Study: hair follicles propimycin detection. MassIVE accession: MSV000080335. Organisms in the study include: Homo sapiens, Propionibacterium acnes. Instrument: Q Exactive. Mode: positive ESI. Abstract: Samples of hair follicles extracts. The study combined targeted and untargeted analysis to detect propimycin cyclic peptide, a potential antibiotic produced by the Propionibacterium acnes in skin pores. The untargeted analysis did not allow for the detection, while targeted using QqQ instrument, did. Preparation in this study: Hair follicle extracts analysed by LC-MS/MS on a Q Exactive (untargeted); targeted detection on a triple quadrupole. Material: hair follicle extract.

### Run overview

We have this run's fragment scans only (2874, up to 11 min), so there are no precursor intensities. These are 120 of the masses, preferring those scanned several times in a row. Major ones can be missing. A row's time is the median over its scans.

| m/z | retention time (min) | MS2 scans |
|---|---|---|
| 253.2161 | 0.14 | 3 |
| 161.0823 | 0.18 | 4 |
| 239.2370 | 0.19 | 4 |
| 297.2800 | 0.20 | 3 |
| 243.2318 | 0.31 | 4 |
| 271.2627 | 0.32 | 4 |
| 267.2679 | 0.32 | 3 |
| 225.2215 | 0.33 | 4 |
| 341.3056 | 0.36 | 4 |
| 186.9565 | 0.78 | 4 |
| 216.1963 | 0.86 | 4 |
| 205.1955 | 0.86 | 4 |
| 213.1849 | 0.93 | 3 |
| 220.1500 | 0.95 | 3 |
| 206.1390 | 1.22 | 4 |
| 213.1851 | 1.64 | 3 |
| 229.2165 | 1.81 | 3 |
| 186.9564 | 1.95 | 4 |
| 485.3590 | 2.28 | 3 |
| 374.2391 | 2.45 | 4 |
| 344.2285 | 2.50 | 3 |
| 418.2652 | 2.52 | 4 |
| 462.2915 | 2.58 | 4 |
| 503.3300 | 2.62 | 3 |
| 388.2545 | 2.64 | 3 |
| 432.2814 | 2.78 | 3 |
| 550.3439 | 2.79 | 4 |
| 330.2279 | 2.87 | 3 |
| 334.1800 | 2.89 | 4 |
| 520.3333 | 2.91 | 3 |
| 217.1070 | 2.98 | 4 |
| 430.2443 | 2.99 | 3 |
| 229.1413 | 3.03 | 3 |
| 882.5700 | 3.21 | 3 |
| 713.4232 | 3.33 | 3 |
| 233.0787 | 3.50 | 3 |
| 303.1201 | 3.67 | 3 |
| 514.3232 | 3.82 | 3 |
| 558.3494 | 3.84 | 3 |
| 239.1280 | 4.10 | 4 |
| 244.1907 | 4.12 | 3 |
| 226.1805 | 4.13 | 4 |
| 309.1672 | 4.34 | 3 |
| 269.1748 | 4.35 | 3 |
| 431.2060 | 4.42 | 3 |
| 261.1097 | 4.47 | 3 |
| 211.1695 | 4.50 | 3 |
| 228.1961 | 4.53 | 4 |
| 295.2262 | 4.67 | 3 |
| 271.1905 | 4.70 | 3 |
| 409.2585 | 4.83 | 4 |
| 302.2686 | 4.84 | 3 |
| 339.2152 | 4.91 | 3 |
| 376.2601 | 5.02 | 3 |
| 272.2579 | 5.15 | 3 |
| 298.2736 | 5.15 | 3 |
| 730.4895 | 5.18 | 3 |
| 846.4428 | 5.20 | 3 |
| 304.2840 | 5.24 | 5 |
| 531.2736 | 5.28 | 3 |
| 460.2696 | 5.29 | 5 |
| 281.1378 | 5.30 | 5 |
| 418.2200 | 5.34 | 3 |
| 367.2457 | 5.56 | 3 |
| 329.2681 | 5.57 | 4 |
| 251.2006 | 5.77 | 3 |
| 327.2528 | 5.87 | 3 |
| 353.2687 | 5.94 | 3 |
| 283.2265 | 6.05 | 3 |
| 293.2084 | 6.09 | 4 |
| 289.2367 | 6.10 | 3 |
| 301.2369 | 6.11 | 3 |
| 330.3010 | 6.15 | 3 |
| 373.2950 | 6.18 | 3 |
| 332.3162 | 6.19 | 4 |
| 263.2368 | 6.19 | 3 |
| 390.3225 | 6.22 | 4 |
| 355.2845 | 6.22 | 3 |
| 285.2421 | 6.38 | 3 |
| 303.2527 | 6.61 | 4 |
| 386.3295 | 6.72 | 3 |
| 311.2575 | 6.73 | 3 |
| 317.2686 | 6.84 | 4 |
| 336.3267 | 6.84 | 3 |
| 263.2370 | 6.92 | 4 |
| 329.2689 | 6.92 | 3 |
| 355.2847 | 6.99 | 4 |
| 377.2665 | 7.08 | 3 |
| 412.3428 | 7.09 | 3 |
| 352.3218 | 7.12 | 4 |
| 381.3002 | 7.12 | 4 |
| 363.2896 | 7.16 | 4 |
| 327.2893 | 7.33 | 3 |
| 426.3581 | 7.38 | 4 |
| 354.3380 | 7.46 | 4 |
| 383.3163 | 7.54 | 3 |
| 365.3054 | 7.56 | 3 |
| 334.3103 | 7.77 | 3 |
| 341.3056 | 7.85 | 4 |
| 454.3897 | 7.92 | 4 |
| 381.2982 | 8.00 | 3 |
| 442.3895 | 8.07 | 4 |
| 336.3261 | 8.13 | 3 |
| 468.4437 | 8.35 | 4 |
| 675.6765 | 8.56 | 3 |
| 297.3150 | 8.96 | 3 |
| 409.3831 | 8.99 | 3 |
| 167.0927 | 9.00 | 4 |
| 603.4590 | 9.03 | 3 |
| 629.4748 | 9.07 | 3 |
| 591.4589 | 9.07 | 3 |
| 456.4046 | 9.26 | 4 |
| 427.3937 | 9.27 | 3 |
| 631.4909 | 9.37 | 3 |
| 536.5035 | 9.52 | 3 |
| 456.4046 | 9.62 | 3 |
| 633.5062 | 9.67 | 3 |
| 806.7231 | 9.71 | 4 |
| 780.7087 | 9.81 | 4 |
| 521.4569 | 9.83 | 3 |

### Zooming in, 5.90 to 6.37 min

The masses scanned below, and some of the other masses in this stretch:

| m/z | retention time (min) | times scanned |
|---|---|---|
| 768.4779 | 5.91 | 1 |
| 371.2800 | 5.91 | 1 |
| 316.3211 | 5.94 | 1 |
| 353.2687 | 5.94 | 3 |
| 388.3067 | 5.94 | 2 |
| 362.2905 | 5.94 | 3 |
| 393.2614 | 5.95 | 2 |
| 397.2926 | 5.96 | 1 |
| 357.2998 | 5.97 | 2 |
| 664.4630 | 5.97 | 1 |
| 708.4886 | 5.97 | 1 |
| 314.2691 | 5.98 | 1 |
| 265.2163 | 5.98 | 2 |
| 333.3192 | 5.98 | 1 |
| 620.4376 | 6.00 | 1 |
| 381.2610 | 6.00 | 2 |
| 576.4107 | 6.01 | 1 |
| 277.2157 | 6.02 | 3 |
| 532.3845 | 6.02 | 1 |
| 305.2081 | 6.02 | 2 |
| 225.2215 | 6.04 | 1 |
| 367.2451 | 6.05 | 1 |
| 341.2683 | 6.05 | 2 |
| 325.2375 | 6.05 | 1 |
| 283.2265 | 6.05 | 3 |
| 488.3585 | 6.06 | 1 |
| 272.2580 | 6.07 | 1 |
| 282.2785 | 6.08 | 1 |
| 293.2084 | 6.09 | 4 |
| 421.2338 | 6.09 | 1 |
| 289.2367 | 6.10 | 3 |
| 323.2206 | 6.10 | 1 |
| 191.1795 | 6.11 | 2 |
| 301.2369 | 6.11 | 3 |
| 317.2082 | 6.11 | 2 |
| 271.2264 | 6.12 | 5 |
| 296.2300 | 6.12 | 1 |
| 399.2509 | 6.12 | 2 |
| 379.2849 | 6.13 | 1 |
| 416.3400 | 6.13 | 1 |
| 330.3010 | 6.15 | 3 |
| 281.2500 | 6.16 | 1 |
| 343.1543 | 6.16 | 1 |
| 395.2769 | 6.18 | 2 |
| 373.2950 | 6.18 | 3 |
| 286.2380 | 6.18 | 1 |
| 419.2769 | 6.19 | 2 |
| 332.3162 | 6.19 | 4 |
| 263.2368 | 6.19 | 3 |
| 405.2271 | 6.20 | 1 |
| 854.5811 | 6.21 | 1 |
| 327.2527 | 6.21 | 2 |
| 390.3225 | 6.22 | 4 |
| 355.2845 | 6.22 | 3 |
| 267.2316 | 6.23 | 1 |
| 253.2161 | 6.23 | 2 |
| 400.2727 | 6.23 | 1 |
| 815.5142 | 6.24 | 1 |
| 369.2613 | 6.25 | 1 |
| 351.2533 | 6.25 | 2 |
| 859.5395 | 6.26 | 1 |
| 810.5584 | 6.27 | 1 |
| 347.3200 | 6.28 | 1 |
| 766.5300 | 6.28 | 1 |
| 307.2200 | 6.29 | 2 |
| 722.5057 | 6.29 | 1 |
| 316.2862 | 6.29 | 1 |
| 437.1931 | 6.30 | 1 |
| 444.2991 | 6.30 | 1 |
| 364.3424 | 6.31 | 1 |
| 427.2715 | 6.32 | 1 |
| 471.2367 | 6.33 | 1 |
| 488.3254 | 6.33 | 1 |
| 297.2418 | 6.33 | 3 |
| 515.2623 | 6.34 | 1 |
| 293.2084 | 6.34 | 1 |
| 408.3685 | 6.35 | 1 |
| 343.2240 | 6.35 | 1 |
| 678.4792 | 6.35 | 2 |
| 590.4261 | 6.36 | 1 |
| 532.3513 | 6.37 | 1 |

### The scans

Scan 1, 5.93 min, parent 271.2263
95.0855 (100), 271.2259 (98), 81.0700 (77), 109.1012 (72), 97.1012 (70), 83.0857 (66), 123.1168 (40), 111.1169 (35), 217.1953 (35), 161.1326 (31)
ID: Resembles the [M+H]+ spectrum of 12-Hydroxy lauric acid (O=C(O)CCCCCCCCCCCO, m/z 217.1798); the precursor differs by +C4H6. (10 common, 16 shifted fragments) Likely C16H30O3, observed as [M+H]+. The scaffold is a hypothesis.
Peak assignments: 81.0700 = C6H9+ | 83.0857 = C6H11+ | 95.0855 = C7H11+ | 97.1012 = C7H13+ | 109.1012 = C8H13+ | 111.1169 = C8H15+ | 217.1953 = C16H25+ (3 H2O lost) | 271.2259 = precursor

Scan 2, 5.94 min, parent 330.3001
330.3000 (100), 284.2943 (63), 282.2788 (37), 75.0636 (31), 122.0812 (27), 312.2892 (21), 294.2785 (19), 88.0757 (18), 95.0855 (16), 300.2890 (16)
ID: Best ion formula, uncertain: C19H40NO3+.
Peak assignments: 88.0757 = C4H10NO+ | 95.0855 = C7H11+ | 122.0812 = C4H12NO3+ | 282.2788 = C18H36NO+ (CH4O2 lost) | 284.2943 = C18H38NO+ (CH2O2 lost) | 294.2785 = C19H36NO+ (2 H2O lost) | 300.2890 = C18H38NO2+ (CH2O lost) | 312.2892 = C19H38NO2+ (H2O lost) | 330.3000 = precursor

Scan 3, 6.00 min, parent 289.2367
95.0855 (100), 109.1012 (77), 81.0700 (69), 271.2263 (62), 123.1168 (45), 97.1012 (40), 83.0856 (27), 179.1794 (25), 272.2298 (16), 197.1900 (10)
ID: Probably MG 13:0, C16H32O4, as [M+H]+.
Peak assignments: 81.0700 = C6H9+ | 83.0856 = C6H11+ | 95.0855 = C7H11+ | 97.1012 = C7H13+ | 109.1012 = C8H13+ | 179.1794 = C13H23+ | 197.1900 = C13H25O+ (C3H8O3 lost) | 271.2263 = C16H31O3+ (H2O lost)

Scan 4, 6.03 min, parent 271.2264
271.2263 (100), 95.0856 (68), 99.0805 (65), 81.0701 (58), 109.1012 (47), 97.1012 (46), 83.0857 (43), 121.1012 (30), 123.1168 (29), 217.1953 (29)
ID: Ion formula C16H31O3+; adduct and structure open.
Peak assignments: 81.0701 = C6H9+ | 83.0857 = C6H11+ | 95.0856 = C7H11+ | 97.1012 = C7H13+ | 99.0805 = C6H11O+ | 109.1012 = C8H13+ | 217.1953 = C16H25+ (3 H2O lost) | 271.2263 = precursor

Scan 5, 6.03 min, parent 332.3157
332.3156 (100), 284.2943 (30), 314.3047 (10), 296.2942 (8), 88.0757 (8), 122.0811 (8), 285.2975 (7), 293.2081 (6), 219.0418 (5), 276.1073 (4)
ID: Best ion formula, uncertain: C19H42NO3+.
Peak assignments: 88.0757 = C4H10NO+ | 122.0811 = C4H12NO3+ | 284.2943 = C18H38NO+ (CH4O2 lost) | 296.2942 = C19H38NO+ (2 H2O lost) | 314.3047 = C19H40NO2+ (H2O lost) | 332.3156 = precursor

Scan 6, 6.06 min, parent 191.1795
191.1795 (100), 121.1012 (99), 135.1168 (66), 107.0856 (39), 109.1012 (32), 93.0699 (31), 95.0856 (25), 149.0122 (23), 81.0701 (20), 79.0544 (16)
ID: Ion formula C14H23+; adduct and structure open.
Peak assignments: 79.0544 = C6H7+ | 81.0701 = C6H9+ | 93.0699 = C7H9+ (C7H14 lost) | 95.0856 = C7H11+ (C7H12 lost) | 107.0856 = C8H11+ (C6H12 lost) | 109.1012 = C8H13+ (C6H10 lost) | 191.1795 = precursor

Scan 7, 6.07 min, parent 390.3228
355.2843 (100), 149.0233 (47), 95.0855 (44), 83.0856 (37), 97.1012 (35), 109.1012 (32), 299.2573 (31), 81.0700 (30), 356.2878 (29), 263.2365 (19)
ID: Ion C21H44NO5+, likely [M+NH4]+ of C21H40O5; structure open.
Peak assignments: 81.0700 = C6H9+ | 83.0856 = C6H11+ | 95.0855 = C7H11+ | 97.1012 = C7H13+ | 109.1012 = C8H13+ | 263.2365 = C18H31O+ | 299.2573 = C18H35O3+ (C3H9NO2 lost) | 355.2843 = C21H39O4+ (H2O + NH3 lost)

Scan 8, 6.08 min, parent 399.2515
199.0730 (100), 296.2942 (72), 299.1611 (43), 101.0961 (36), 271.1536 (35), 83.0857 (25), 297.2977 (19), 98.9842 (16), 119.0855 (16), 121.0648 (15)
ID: Likely Tri(butoxyethyl)phosphate, CCCCOCCOP(=O)(OCCOCCCC)OCCOCCCC (C18H39O7P, [M+H]+). Class: Organic phosphoric acids and derivatives.
Chance of each structure for C18H39O7P [M+H]+: 0.88 Tri(butoxyethyl)phosphate, CCCCOCCOP(=O)(OCCOCCCC)OCCOCCCC | 0.12 other
Peak assignments: 83.0857 = C6H11+ | 98.9842 = H4O4P+ | 101.0961 = C6H13O+ | 119.0855 = C9H11+ | 121.0648 = C8H9O+ | 199.0730 = C6H16O5P+ | 299.1611 = C12H28O6P+

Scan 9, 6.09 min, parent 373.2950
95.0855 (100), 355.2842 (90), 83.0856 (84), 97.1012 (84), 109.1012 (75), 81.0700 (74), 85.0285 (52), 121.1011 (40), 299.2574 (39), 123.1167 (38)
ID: Elutes with scan 7, and together they fit one molecule, C21H40O5, as [M+NH4]+ there and [M+H]+ here. So this ion is probably C21H41O5+.
Peak assignments: 81.0700 = C6H9+ | 83.0856 = C6H11+ | 85.0285 = C4H5O2+ | 95.0855 = C7H11+ | 97.1012 = C7H13+ | 109.1012 = C8H13+ | 299.2574 = C18H35O3+ (C3H6O2 lost) | 355.2842 = C21H39O4+ (H2O lost)

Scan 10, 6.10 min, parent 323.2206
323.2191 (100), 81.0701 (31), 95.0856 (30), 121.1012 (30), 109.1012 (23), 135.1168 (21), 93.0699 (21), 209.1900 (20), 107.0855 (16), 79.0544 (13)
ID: A weak lead: MG 14:1, C17H32O4, [M+Na]+. Another ion of the same compound would help confirm this.
Peak assignments: 79.0544 = C6H7+ | 81.0701 = C6H9+ | 93.0699 = C7H9+ | 95.0856 = C7H11+ | 107.0855 = C8H11+ | 109.1012 = C8H13+ | 209.1900 = C14H25O+ | 323.2191 = precursor

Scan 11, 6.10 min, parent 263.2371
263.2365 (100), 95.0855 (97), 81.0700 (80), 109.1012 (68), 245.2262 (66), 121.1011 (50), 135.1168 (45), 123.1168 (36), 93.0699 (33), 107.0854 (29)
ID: Ion formula C18H31O+; adduct and structure open. Class: Fatty Acyls.
Peak assignments: 81.0700 = C6H9+ | 93.0699 = C7H9+ | 95.0855 = C7H11+ | 107.0854 = C8H11+ | 109.1012 = C8H13+ | 245.2262 = C18H29+ (H2O lost) | 263.2365 = precursor

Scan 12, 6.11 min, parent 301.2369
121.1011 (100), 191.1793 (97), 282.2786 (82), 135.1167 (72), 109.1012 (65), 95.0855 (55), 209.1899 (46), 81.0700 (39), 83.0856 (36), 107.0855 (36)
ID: A weak lead: MG 14:1, C17H32O4, [M+H]+.
Peak assignments: 81.0700 = C6H9+ | 83.0856 = C6H11+ | 95.0855 = C7H11+ | 107.0855 = C8H11+ | 109.1012 = C8H13+ | 191.1793 = C14H23+ | 209.1899 = C14H25O+ (C3H8O3 lost)

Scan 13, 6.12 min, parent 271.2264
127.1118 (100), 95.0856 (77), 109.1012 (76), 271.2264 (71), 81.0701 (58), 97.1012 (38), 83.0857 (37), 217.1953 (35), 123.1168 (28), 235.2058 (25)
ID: Ion formula C16H31O3+; adduct and structure open.
Peak assignments: 81.0701 = C6H9+ | 83.0857 = C6H11+ | 95.0856 = C7H11+ | 97.1012 = C7H13+ | 109.1012 = C8H13+ | 127.1118 = C8H15O+ | 217.1953 = C16H25+ (3 H2O lost) | 235.2058 = C16H27O+ (2 H2O lost) | 271.2264 = precursor

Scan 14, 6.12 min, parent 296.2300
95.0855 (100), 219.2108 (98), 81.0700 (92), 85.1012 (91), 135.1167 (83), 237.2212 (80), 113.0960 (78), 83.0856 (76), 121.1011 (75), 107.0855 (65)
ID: Ion formula C18H31O3+; adduct and structure open. What was isolated is the M+1 isotope of that ion.

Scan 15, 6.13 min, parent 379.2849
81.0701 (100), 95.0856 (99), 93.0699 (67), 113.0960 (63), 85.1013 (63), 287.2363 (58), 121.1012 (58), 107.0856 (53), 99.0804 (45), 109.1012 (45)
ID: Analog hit: MG 18:3 | [M+H]+ | delta +26.0157 | +C2H2. (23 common, 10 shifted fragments) So [M+H]+ of C23H38O4. Most simply C2H2 more (two carbons and a double bond), position undetermined. The formula is firmer than the structure.
Peak assignments: 81.0701 = C6H9+ | 93.0699 = C7H9+ | 95.0856 = C7H11+ | 99.0804 = C6H11O+ | 107.0856 = C8H11+ | 109.1012 = C8H13+ | 287.2363 = C20H31O+ (C3H8O3 lost)

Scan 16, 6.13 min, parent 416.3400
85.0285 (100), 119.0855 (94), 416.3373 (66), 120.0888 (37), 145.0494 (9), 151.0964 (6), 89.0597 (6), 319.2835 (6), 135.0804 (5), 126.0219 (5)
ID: Fragments with one fitting formula: 119.0855 C9H11+, 89.0597 C4H9O2+, 85.0285 C4H5O2+.

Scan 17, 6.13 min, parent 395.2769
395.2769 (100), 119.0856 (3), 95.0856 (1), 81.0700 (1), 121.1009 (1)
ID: Appears at about the same time as scan 7, and together they fit one molecule, C21H40O5, as [M+NH4]+ there and [M+Na]+ here. A weak lead: MG 18:1;O, C21H40O5, [M+Na]+. Another ion of the same compound would help confirm this.
Peak assignments: 81.0700 = C6H9+ | 95.0856 = C7H11+ | 119.0856 = C9H11+ | 395.2769 = precursor

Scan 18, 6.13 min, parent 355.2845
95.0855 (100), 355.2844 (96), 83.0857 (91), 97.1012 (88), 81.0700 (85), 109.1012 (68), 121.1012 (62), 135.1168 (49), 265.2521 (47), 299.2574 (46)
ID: Comes out with scan 7, and the two masses fit one molecule, C21H40O5, as [M+NH4]+ there and [M+H-H2O]+ here. That would make the ion C21H39O4+.
Peak assignments: 81.0700 = C6H9+ | 83.0857 = C6H11+ | 95.0855 = C7H11+ | 97.1012 = C7H13+ | 109.1012 = C8H13+ | 265.2521 = C18H33O+ (C3H6O3 lost) | 299.2574 = C18H35O3+ (C3H4O lost) | 355.2844 = precursor

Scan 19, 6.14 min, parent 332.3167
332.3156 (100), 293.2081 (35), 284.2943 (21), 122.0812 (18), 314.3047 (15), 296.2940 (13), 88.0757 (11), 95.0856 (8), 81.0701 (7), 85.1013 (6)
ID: Best ion formula, uncertain: C19H42NO3+. May be an in-source fragment.
Peak assignments: 81.0701 = C6H9+ | 85.1013 = C6H13+ | 88.0757 = C4H10NO+ | 95.0856 = C7H11+ | 122.0812 = C4H12NO3+ | 284.2943 = C18H38NO+ (CH4O2 lost) | 296.2940 = C19H38NO+ (2 H2O lost) | 314.3047 = C19H40NO2+ (H2O lost) | 332.3156 = precursor

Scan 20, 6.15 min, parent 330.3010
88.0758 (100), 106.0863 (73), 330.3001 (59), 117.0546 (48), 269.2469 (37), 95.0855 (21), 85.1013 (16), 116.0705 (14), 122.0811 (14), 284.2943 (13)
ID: Tentatively N,N-bis(2-hydroxyethyl)pentadecanamide, CCCCCCCCCCCCCCC(=O)N(CCO)CCO or a related isomer (C19H39NO3, [M+H]+). Class: Fatty Acyls.
Peak assignments: 85.1013 = C6H13+ | 88.0758 = C4H10NO+ | 95.0855 = C7H11+ | 106.0863 = C4H12NO2+ | 116.0705 = C5H10NO2+ | 117.0546 = C5H9O3+ | 122.0811 = C4H12NO3+ | 269.2469 = C17H33O2+ (C2H7NO lost) | 284.2943 = C18H38NO+ (CH2O2 lost) | 330.3001 = precursor

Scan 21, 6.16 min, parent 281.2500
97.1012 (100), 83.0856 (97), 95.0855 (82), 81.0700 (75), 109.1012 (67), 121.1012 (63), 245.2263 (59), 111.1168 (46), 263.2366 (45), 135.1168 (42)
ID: Fragments with one fitting formula: 81.0700 C6H9+.

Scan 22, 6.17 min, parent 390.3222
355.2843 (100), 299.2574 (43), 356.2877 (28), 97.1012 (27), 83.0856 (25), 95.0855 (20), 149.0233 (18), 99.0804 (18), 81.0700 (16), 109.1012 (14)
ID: Elutes with scan 17, and together they fit one molecule, C21H40O5, as [M+Na]+ there and [M+NH4]+ here. Probably MG 18:1;O, C21H40O5, as [M+NH4]+.
Peak assignments: 81.0700 = C6H9+ | 83.0856 = C6H11+ | 95.0855 = C7H11+ | 97.1012 = C7H13+ | 99.0804 = C6H11O+ | 109.1012 = C8H13+ | 299.2574 = C18H35O3+ (C3H9NO2 lost) | 355.2843 = C21H39O4+ (H2O + NH3 lost)

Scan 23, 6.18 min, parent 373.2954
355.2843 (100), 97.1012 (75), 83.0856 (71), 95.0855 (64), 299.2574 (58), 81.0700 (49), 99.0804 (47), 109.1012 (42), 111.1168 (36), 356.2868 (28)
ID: Elutes with scan 22, and the two masses fit one molecule, C21H40O5, as [M+NH4]+ there and [M+H]+ here. So this ion is probably C21H41O5+.
Peak assignments: 81.0700 = C6H9+ | 83.0856 = C6H11+ | 95.0855 = C7H11+ | 97.1012 = C7H13+ | 99.0804 = C6H11O+ | 109.1012 = C8H13+ | 111.1168 = C8H15+ | 299.2574 = C18H35O3+ (C3H6O2 lost) | 355.2843 = C21H39O4+ (H2O lost)

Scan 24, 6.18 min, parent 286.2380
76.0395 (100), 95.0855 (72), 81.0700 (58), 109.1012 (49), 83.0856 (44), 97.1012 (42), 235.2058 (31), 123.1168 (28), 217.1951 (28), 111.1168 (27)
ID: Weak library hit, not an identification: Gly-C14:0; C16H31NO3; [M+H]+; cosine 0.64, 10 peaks. Candidate ion formulas, none certain: C16H32NO3+, score 0.86. The first would be C16H31NO3 as [M+H]+. If C16H32NO3+: assigned ions: 111.1168 C8H15+, 109.1012 C8H13+, 97.1012 C7H13+, 95.0855 C7H11+, 83.0856 C6H11+, 81.0700 C6H9+, 76.0395 C2H6NO2+.

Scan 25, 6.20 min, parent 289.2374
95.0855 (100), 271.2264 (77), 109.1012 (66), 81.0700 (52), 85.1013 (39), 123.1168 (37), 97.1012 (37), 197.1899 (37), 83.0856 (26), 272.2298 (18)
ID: Probably MG 13:0, C16H32O4, as [M+H]+.
Peak assignments: 81.0700 = C6H9+ | 83.0856 = C6H11+ | 85.1013 = C6H13+ | 95.0855 = C7H11+ | 97.1012 = C7H13+ | 109.1012 = C8H13+ | 197.1899 = C13H25O+ (C3H8O3 lost) | 271.2264 = C16H31O3+ (H2O lost)

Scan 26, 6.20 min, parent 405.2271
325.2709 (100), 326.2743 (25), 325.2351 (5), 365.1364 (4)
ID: Ion C18H38NaO6S+, likely [M+Na]+ of C18H38O6S; structure open. Class: Organic sulfuric acids and derivatives.
Chance of each structure for C18H38O6S [M+Na]+: 0.43 2-(2-tetradecoxyethoxy)ethyl hydrogen sulfate, CCCCCCCCCCCCCCOCCOCCOS(=O)(=O)O | 0.57 other
Peak assignments: 325.2351 = C17H34NaO4+ (CH4O2S lost) | 325.2709 = C18H38NaO3+ (SO3 lost)

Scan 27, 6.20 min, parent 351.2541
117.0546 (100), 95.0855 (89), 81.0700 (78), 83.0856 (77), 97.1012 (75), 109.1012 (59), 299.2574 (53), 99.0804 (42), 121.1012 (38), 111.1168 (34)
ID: Best ion formula, uncertain: C21H35O4+.
Peak assignments: 81.0700 = C6H9+ | 83.0856 = C6H11+ | 95.0855 = C7H11+ | 97.1012 = C7H13+ | 99.0804 = C6H11O+ | 109.1012 = C8H13+ | 111.1168 = C8H15+ | 117.0546 = C5H9O3+

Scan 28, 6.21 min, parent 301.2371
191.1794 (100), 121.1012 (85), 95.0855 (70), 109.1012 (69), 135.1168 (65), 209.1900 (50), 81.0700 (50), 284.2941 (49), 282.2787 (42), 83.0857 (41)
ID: A weak lead: MG 14:1, C17H32O4, [M+H]+.
Peak assignments: 81.0700 = C6H9+ | 83.0857 = C6H11+ | 95.0855 = C7H11+ | 109.1012 = C8H13+ | 191.1794 = C14H23+ | 209.1900 = C14H25O+ (C3H8O3 lost)

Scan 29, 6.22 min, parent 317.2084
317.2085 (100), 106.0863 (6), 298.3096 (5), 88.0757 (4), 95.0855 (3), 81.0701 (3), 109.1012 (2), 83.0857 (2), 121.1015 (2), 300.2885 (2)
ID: Ion formula C18H30NaO3+; adduct and structure open. Another ion of the same compound would help confirm this.

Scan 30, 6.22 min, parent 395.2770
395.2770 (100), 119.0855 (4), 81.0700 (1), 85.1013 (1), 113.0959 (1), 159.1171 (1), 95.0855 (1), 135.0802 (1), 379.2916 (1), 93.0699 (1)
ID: Comes out with scan 22, and together they fit one molecule, C21H40O5, as [M+NH4]+ there and [M+Na]+ here. A weak lead: MG 18:1;O, C21H40O5, [M+Na]+. Another ion of the same compound would help confirm this.
Peak assignments: 81.0700 = C6H9+ | 85.1013 = C6H13+ | 93.0699 = C7H9+ | 95.0855 = C7H11+ | 113.0959 = C7H13O+ | 119.0855 = C9H11+ | 135.0802 = C9H11O+ | 159.1171 = C12H15+ | 395.2770 = precursor

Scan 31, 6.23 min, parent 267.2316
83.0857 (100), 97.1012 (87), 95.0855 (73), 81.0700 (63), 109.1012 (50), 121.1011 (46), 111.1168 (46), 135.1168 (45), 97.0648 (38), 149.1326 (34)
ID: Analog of Lactobacillic acid (CCCCCCC1CC1CCCCCCCCCC(=O)O); mass difference -30.0470, -C2H6. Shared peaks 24, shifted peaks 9. Likely C17H30O2, observed as [M+H]+. The link is tentative.
Peak assignments: 81.0700 = C6H9+ | 83.0857 = C6H11+ | 95.0855 = C7H11+ | 97.0648 = C6H9O+ | 97.1012 = C7H13+ | 109.1012 = C8H13+ | 111.1168 = C8H15+

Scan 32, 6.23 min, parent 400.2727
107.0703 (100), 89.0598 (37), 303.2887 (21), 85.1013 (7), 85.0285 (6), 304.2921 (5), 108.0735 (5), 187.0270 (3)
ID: Elutes with scan 26, and together they fit one molecule, C18H38O6S, as [M+Na]+ there and [M+NH4]+ here. Tentatively 2-(2-tetradecoxyethoxy)ethyl hydrogen sulfate, CCCCCCCCCCCCCCOCCOCCOS(=O)(=O)O or a related isomer (C18H38O6S, [M+NH4]+). Class: Organic sulfuric acids and derivatives.
Peak assignments: 85.0285 = C4H5O2+ | 85.1013 = C6H13+ | 89.0598 = C4H9O2+ | 107.0703 = C4H11O3+ | 303.2887 = C18H39O3+ (H3NO3S lost)

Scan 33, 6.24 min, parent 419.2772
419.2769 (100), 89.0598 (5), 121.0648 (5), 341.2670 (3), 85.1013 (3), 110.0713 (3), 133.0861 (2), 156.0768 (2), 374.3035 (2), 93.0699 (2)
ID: Fragments with one fitting formula: 133.0861 C6H13O3+, 93.0699 C7H9+, 89.0598 C4H9O2+, 85.1013 C6H13+. Commonly read as 133.0861 (polyethylene glycol unit), 89.0598 (polyethylene glycol unit), though other structures fit.

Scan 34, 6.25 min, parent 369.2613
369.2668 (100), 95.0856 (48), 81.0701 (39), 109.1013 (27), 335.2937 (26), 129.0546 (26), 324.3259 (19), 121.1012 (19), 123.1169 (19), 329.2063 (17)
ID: Fragments with one fitting formula: 109.1013 C8H13+, 95.0856 C7H11+, 81.0701 C6H9+.

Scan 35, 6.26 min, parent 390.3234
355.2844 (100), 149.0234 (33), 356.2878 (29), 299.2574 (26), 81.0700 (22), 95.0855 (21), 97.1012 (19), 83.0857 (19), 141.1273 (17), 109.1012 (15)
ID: Comes out with scan 17, and together they fit one molecule, C21H40O5, as [M+Na]+ there and [M+NH4]+ here. Probably MG 18:1;O, C21H40O5, as [M+NH4]+.
Peak assignments: 81.0700 = C6H9+ | 83.0857 = C6H11+ | 95.0855 = C7H11+ | 97.1012 = C7H13+ | 109.1012 = C8H13+ | 141.1273 = C9H17O+ | 299.2574 = C18H35O3+ (C3H9NO2 lost) | 355.2844 = C21H39O4+ (H2O + NH3 lost)

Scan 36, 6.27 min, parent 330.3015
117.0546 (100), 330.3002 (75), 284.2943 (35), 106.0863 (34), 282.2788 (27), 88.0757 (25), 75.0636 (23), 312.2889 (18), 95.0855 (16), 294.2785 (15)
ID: Best ion formula, uncertain: C19H40NO3+.
Peak assignments: 88.0757 = C4H10NO+ | 95.0855 = C7H11+ | 106.0863 = C4H12NO2+ | 117.0546 = C5H9O3+ | 282.2788 = C18H36NO+ (CH4O2 lost) | 284.2943 = C18H38NO+ (CH2O2 lost) | 294.2785 = C19H36NO+ (2 H2O lost) | 312.2889 = C19H38NO2+ (H2O lost) | 330.3002 = precursor

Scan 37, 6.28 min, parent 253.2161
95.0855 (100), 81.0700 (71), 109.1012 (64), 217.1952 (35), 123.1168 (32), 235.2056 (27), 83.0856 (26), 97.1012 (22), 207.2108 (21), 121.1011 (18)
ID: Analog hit: FA 20:2 | [M+H]+ | delta -56.0626 | -C4H8. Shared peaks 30, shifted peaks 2. So [M+H]+ of C16H28O2. Most simply C4H8 fewer (shorter chain), position undetermined. The scaffold is a hypothesis.
Peak assignments: 81.0700 = C6H9+ | 83.0856 = C6H11+ | 95.0855 = C7H11+ | 97.1012 = C7H13+ | 109.1012 = C8H13+ | 217.1952 = C16H25+ (2 H2O lost) | 235.2056 = C16H27O+ (H2O lost)

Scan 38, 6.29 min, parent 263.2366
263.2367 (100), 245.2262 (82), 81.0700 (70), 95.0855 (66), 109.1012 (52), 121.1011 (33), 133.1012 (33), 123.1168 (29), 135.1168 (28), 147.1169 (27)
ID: Ion formula C18H31O+; adduct and structure open. Class: Fatty Acyls.
Peak assignments: 81.0700 = C6H9+ | 95.0855 = C7H11+ | 109.1012 = C8H13+ | 133.1012 = C10H13+ | 147.1169 = C11H15+ | 245.2262 = C18H29+ (H2O lost) | 263.2367 = precursor

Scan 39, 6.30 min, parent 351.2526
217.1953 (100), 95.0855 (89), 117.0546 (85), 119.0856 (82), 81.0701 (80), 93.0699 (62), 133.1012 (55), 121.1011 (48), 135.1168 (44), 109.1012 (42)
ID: Ion formula C21H35O4+; adduct and structure open.
Peak assignments: 81.0701 = C6H9+ | 93.0699 = C7H9+ | 95.0855 = C7H11+ | 109.1012 = C8H13+ | 117.0546 = C5H9O3+ | 119.0856 = C9H11+ | 133.1012 = C10H13+ | 217.1953 = C16H25+

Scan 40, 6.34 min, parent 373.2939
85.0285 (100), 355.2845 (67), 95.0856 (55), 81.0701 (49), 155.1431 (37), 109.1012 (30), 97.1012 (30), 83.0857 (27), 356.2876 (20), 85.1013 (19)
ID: Comes out with scan 22, and the two masses fit one molecule, C21H40O5, as [M+NH4]+ there and [M+H]+ here. The ion is then C21H41O5+.
Peak assignments: 81.0701 = C6H9+ | 83.0857 = C6H11+ | 85.0285 = C4H5O2+ | 85.1013 = C6H13+ | 95.0856 = C7H11+ | 97.1012 = C7H13+ | 109.1012 = C8H13+ | 155.1431 = C10H19O+ | 355.2845 = C21H39O4+ (H2O lost)

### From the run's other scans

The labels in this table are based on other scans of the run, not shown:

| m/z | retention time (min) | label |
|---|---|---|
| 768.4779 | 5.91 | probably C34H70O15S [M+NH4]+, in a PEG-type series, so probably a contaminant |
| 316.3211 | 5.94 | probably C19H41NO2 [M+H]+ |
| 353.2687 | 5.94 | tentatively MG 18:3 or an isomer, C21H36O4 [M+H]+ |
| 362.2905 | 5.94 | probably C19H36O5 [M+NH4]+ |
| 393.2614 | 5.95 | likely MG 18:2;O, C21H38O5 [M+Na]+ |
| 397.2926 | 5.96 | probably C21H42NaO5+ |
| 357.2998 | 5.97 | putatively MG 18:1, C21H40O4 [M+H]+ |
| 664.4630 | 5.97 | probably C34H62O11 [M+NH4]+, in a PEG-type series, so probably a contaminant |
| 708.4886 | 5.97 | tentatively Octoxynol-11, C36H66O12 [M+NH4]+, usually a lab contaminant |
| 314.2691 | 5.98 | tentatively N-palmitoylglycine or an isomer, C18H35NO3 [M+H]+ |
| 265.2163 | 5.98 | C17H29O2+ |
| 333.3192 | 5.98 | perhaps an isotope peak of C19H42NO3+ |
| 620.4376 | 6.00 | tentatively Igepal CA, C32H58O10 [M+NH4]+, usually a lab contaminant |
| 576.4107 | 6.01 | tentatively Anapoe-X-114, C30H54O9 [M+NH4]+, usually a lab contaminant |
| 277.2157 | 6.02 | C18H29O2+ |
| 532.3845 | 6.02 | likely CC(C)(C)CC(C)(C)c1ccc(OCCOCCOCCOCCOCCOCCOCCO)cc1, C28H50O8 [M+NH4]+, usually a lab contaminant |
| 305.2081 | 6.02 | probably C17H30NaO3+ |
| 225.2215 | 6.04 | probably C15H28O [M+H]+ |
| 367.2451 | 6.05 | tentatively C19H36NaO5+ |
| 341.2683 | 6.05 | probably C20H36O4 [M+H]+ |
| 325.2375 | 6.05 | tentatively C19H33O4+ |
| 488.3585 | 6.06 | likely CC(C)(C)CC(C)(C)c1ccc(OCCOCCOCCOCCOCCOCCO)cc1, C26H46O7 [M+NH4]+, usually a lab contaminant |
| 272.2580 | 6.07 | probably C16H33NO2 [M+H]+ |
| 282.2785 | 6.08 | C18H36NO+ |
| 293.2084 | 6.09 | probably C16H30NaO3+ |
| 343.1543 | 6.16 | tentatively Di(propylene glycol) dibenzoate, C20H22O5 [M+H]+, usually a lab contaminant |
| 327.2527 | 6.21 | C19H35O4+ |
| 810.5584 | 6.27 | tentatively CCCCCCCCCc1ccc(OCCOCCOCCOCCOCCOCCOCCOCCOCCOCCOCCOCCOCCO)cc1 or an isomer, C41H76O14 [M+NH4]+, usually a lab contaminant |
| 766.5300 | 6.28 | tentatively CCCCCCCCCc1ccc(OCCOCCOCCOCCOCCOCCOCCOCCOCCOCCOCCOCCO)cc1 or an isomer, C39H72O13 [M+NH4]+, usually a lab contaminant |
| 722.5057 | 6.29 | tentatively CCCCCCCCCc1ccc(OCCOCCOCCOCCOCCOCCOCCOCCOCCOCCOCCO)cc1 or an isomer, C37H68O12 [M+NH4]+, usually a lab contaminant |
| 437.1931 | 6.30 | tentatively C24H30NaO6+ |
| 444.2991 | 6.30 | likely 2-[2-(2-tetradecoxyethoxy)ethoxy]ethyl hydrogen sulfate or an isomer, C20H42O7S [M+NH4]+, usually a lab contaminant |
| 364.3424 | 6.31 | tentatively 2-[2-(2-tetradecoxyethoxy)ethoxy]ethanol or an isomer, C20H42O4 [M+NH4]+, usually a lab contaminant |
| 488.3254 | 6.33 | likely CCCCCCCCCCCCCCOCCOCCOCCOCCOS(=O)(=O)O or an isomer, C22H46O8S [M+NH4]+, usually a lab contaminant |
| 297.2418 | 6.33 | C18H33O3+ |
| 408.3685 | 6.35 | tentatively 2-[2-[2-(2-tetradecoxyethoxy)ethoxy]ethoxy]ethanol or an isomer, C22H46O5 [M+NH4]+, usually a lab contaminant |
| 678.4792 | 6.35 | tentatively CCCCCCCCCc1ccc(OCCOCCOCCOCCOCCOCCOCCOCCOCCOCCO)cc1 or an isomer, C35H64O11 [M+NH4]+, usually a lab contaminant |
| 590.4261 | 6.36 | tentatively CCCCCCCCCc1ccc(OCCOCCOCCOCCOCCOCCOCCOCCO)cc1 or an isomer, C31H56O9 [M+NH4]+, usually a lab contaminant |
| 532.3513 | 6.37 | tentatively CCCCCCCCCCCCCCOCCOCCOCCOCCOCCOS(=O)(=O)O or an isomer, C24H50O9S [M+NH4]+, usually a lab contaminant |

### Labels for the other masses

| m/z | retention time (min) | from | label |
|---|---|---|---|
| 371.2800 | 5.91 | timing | probably [M+H]+ of the molecule that gives 393.2614 (likely MG 18:2;O) |
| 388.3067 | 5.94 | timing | probably [M+NH4]+ of the molecule that gives 393.2614 (likely MG 18:2;O) |
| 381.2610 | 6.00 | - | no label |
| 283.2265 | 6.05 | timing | probably [M+H-H2O]+ of the molecule that gives 301.2369 (tentatively MG 14:1) |
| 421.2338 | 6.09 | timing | probably [M+Na]+ of the molecule that gives 399.2509 (likely Tri(butoxyethyl)phosphate), usually a lab contaminant |
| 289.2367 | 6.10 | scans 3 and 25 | likely MG 13:0, C16H32O4 [M+H]+ |
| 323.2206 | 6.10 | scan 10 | tentatively MG 14:1, C17H32O4 [M+Na]+ |
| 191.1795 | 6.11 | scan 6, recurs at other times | C14H23+ (perhaps background, or a peak's tail) |
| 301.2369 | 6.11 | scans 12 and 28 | tentatively MG 14:1, C17H32O4 [M+H]+ |
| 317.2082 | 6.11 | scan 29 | probably C18H30NaO3+ |
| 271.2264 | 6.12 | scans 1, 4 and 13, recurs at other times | probably C16H30O3 [M+H]+ (perhaps background, or a peak's tail) |
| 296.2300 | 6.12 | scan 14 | perhaps an isotope peak of C18H31O3+ |
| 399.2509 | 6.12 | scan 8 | likely Tri(butoxyethyl)phosphate, C18H39O7P [M+H]+, usually a lab contaminant |
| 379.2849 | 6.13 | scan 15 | probably C23H38O4 [M+H]+ |
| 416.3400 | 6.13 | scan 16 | no label |
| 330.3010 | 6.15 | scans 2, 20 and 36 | tentatively N,N-bis(2-hydroxyethyl)pentadecanamide or an isomer, C19H39NO3 [M+H]+, usually a lab contaminant |
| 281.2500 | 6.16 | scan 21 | no label |
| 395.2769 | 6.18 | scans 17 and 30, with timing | probably [M+Na]+ of the molecule that gives 390.3225 (likely MG 18:1;O) |
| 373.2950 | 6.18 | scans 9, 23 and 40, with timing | probably [M+H]+ of the molecule that gives 390.3225 (likely MG 18:1;O) |
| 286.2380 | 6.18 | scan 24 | no label |
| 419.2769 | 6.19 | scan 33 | no label |
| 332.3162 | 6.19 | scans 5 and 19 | tentatively C19H42NO3+ |
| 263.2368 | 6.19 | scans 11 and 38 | C18H31O+ |
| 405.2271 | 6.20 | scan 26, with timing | probably [M+Na]+ of the molecule that gives 400.2727 (C18H38O6S), usually a lab contaminant |
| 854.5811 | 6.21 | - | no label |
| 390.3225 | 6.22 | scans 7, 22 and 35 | likely MG 18:1;O, C21H40O5 [M+NH4]+ |
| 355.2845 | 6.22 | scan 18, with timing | probably [M+H-H2O]+ of the molecule that gives 390.3225 (likely MG 18:1;O) |
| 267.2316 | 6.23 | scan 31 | probably C17H30O2 [M+H]+ |
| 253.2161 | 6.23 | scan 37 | probably C16H28O2 [M+H]+ |
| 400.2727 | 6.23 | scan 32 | tentatively 2-(2-tetradecoxyethoxy)ethyl hydrogen sulfate or an isomer, C18H38O6S [M+NH4]+, usually a lab contaminant |
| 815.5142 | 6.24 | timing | probably [M+Na]+ of the molecule that gives 810.5584 (C41H76O14), usually a lab contaminant |
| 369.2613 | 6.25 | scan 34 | no label |
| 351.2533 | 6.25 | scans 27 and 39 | tentatively C21H35O4+ |
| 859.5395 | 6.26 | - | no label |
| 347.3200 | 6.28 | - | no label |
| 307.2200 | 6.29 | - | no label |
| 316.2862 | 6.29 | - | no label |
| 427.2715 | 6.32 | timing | probably [M+H]+ of the molecule that gives 444.2991 (C20H42O7S), usually a lab contaminant |
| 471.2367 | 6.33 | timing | probably [M+2Na-H]+ of the molecule that gives 444.2991 (C20H42O7S), usually a lab contaminant |
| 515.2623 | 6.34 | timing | probably [M+2Na-H]+ of the molecule that gives 488.3254 (likely CCCCCCCCCCCCCCOCCOCCOCCOCCOS(=O)(=O)O or an isomer), usually a lab contaminant |
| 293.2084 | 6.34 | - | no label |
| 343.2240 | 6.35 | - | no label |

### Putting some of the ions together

- At 5.95 min, 3 masses probably come from one molecule, likely MG 18:2;O (C21H38O5): 393.2614 [M+Na]+, 371.2800 [M+H]+ and 388.3067 [M+NH4]+.
- At 6.11 min, 2 masses probably come from one molecule, tentatively MG 14:1 (C17H32O4): 301.2369 [M+H]+ and 283.2265 [M+H-H2O]+.
- At 6.12 min, 2 masses probably come from one molecule, likely Tri(butoxyethyl)phosphate (C18H39O7P), usually a lab contaminant: 399.2509 [M+H]+ and 421.2338 [M+Na]+.
- At 6.22 min, 4 masses probably come from one molecule, likely MG 18:1;O (C21H40O5): 390.3225 [M+NH4]+, 373.2950 [M+H]+, 395.2769 [M+Na]+ and 355.2845 [M+H-H2O]+.
- At 6.23 min, 2 masses probably come from one molecule, tentatively 2-(2-tetradecoxyethoxy)ethyl hydrogen sulfate or an isomer (C18H38O6S), usually a lab contaminant: 400.2727 [M+NH4]+ and 405.2271 [M+Na]+.
- At 6.27 min, 2 masses probably come from one molecule, tentatively CCCCCCCCCc1ccc(OCCOCCOCCOCCOCCOCCOCCOCCOCCOCCOCCOCCOCCO)cc1 or an isomer (C41H76O14), usually a lab contaminant: 810.5584 [M+NH4]+ and 815.5142 [M+Na]+.
- At 6.30 min, 3 masses probably come from one molecule, likely 2-[2-(2-tetradecoxyethoxy)ethoxy]ethyl hydrogen sulfate or an isomer (C20H42O7S), usually a lab contaminant: 444.2991 [M+NH4]+, 427.2715 [M+H]+ and 471.2367 [M+2Na-H]+.
- At 6.33 min, 2 masses probably come from one molecule, likely CCCCCCCCCCCCCCOCCOCCOCCOCCOS(=O)(=O)O or an isomer (C22H46O8S), usually a lab contaminant: 488.3254 [M+NH4]+ and 515.2623 [M+2Na-H]+.